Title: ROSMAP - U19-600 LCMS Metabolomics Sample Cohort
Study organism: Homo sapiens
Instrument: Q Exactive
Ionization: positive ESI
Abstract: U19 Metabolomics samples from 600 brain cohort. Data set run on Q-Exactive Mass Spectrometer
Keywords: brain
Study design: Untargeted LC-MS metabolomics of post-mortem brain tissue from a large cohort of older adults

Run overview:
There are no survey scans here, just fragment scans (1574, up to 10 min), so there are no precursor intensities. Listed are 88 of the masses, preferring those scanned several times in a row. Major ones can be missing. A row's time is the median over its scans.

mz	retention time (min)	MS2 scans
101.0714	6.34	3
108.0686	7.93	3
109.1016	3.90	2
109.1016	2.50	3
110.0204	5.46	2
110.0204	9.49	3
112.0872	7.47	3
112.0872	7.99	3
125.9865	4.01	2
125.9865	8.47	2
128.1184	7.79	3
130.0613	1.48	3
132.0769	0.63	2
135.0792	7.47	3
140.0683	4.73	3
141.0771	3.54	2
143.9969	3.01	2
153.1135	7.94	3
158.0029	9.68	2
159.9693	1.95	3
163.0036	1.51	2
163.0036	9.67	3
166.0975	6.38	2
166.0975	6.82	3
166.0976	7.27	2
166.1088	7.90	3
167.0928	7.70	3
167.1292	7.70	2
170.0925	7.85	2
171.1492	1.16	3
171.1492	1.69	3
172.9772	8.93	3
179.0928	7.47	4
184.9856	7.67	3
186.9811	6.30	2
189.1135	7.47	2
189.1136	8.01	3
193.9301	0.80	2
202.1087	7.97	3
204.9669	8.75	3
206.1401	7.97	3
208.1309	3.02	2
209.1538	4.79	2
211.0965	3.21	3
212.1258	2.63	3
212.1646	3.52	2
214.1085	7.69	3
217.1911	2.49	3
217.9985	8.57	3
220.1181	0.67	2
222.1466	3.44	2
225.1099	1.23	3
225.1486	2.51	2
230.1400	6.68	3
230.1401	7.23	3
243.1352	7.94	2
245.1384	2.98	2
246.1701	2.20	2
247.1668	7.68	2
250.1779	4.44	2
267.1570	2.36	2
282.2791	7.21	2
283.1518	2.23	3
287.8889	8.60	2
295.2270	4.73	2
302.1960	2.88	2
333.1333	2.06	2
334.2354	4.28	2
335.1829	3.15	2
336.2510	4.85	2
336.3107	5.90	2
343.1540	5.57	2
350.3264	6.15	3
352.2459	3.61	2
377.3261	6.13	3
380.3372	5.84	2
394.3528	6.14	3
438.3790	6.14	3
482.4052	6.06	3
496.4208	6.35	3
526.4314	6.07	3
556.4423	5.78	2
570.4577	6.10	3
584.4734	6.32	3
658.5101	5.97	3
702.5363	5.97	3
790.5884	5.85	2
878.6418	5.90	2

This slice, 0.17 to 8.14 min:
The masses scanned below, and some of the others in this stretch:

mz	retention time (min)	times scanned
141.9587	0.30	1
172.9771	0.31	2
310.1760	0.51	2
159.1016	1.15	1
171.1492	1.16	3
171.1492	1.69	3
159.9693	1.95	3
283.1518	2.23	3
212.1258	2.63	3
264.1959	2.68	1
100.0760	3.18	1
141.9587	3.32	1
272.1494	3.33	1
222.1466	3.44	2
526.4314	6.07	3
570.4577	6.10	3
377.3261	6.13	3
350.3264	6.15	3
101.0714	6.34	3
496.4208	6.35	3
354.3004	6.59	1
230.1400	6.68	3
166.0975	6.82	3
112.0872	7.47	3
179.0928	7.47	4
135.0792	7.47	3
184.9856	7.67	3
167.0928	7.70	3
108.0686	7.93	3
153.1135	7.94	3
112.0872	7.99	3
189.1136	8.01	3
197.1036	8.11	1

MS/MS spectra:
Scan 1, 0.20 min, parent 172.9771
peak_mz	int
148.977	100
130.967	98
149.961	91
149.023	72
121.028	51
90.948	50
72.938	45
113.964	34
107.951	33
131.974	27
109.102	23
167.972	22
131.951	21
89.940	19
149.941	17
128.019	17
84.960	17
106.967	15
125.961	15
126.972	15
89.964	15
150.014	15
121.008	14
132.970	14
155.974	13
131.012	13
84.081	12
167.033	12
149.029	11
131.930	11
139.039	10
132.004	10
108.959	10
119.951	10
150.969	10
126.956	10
Probably not a sample metabolite as such: iron adduct ion, FeC4H7NO3+. Estimated probability 0.96.

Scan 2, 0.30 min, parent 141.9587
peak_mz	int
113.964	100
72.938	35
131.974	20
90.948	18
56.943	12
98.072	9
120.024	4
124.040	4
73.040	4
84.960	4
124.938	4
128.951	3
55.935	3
Likely inorganic or metal-containing ion. Estimated probability 0.80.

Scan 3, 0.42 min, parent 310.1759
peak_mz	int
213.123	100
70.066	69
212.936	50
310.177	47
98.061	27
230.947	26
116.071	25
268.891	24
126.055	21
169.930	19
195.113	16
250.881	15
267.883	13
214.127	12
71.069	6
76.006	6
Likely Pro-Pro-Pro, O=C(O)C1CCCN1C(=O)C1CCCN1C(=O)C1CCCN1 or a close isomer (C15H23N3O4, [M+H]+). Estimated probability 0.75.
Fragment ions: 70.066 C4H8N+; 98.061 C5H8NO+; 116.071 C5H10NO2+; 126.055 C6H8NO2+; 195.113 C10H15N2O2+; 213.123 C10H17N2O3+; 310.177 C15H24N3O4+ (precursor)

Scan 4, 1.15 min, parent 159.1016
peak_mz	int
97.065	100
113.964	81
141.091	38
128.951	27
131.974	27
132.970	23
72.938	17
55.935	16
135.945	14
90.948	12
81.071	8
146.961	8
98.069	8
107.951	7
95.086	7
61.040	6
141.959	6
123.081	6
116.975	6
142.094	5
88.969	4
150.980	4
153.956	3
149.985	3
Likely formula C8H14O3 ([M+H]+, ion C8H15O3+). Much of the strong signal is not assigned to this ion.

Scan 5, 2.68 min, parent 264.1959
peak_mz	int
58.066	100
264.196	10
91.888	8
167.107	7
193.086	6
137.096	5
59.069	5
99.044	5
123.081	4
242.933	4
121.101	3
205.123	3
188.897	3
Likely formula C16H25NO2 ([M+H]+, ion C16H26NO2+). Estimated probability 0.90.
Ranked candidates for C16H25NO2 [M+H]+: Tramadol, COc1cccc(C2(O)CCCCC2CN(C)C)c1: 21%; Desvenlafaxine, CN(C)CC(c1ccc(O)cc1)C1(O)CCCCC1: 16%; not listed: 63%
Fragment ions: 58.066 C3H8N+; 99.044 C5H7O2+; 137.096 C9H13O+; 167.107 C10H15O2+; 264.196 C16H26NO2+ (precursor)

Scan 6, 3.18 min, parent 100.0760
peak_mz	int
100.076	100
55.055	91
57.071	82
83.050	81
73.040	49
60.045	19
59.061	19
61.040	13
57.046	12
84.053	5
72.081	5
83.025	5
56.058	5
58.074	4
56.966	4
Likely formula C5H9NO ([M+H]+, ion C5H10NO+). Estimated probability 0.78.
Ranked candidates for C5H9NO [M+H]+: 2-methylbut-2-enamide, CC=C(C)C(N)=O: 18%; not listed: 82%
Fragment ions: 55.055 C4H7+; 57.071 C4H9+; 60.045 C2H6NO+; 72.081 C4H10N+; 83.050 C5H7O+; 100.076 C5H10NO+ (precursor)

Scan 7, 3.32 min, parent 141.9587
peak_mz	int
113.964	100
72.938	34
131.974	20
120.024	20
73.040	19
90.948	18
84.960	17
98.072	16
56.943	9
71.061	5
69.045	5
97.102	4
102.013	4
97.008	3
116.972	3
Probably not a sample metabolite as such: iron adduct ion, FeC3H4NO2+. Estimated probability 0.97.

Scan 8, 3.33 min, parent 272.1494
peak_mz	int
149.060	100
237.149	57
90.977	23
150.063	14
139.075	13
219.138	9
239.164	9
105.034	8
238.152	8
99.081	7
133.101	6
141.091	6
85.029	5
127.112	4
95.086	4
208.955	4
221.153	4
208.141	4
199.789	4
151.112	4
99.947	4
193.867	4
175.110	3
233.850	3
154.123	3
Ion formula probably C13H22NO5+. Estimated probability 0.59.
Ranked candidates for C13H18O5 [M+NH4]+: 2-[2-(2-hydroxyethoxy)ethoxy]ethyl benzoate, O=C(OCCOCCOCCO)c1ccccc1: 15%; not listed: 85%
Fragment ions: 85.029 C4H5O2+; 95.086 C7H11+; 99.081 C6H11O+; 105.034 C7H5O+; 127.112 C8H15O+; 133.101 C10H13+; 139.075 C8H11O2+; 141.091 C8H13O2+; 149.060 C9H9O2+

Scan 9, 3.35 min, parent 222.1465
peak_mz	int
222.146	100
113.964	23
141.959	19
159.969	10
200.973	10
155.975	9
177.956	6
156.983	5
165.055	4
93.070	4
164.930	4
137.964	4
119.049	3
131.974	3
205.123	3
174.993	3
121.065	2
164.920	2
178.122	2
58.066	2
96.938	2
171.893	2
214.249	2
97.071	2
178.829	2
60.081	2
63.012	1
The ion is C11H21NNaO2+. This ion alone may not settle the call.

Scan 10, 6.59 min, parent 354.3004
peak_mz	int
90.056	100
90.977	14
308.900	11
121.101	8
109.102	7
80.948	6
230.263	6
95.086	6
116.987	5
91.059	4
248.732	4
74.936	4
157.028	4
Likely formula C21H39NO3 ([M+H]+, ion C21H40NO3+). Estimated probability 0.90.
Fragment ions: 90.056 C3H8NO2+; 95.086 C7H11+; 109.102 C8H13+; 121.101 C9H13+

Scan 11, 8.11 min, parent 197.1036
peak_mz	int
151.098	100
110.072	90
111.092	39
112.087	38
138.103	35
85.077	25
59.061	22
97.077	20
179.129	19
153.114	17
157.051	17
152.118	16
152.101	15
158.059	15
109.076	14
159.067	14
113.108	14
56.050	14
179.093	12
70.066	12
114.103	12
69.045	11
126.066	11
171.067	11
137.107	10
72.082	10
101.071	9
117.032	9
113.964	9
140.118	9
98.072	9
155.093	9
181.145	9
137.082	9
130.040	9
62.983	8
Ion formula probably C8H13N4O2+. Estimated probability 0.88.
Fragment ions: 56.050 C3H6N+; 59.061 C2H7N2+; 69.045 C3H5N2+; 70.066 C4H8N+; 72.082 C4H10N+; 85.077 C4H9N2+; 97.077 C5H9N2+; 98.072 C4H8N3+; 101.071 C4H9N2O+; 109.076 C6H9N2+; 110.072 C5H8N3+; 111.092 C6H11N2+; 112.087 C5H10N3+; 113.108 C6H13N2+; 114.103 C5H12N3+; 126.066 C5H8N3O+; 130.040 C7H4N3+; 137.082 C6H9N4+; 138.103 C7H12N3+; 151.098 C7H11N4+; 153.114 C7H13N4+; 155.093 C6H11N4O+; 179.093 C8H11N4O+

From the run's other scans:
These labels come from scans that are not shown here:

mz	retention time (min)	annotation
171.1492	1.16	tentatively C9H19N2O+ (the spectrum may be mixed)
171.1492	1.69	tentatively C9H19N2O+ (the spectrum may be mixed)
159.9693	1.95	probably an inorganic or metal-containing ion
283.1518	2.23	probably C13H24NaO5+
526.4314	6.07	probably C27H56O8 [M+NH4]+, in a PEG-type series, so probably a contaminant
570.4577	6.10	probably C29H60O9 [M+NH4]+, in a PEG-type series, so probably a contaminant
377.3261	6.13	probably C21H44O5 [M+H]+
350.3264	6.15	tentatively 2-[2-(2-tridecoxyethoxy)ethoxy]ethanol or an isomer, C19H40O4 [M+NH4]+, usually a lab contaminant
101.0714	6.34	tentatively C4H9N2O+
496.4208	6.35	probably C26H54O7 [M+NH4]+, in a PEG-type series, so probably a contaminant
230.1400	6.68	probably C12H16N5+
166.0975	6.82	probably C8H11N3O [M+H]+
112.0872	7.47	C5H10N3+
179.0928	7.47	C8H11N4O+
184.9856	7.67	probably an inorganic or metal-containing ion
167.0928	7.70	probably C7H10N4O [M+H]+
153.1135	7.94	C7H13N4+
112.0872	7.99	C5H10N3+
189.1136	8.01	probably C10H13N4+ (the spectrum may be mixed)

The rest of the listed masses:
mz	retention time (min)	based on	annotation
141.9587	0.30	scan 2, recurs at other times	probably an inorganic or metal-containing ion (perhaps background, or a peak's tail)
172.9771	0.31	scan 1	probably an iron adduct ion
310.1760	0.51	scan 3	likely Pro-Pro-Pro or an isomer, C15H23N3O4 [M+H]+
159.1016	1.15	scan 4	probably C8H14O3 [M+H]+ (the spectrum may be mixed)
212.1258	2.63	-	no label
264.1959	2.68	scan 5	probably C16H25NO2 [M+H]+
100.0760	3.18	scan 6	probably C5H9NO [M+H]+
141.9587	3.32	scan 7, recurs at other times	probably an iron adduct ion (perhaps background, or a peak's tail)
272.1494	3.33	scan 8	tentatively C13H22NO5+
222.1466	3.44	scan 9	probably C11H21NNaO2+
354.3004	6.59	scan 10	probably C21H39NO3 [M+H]+
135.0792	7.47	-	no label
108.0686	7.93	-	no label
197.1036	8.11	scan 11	tentatively C8H13N4O2+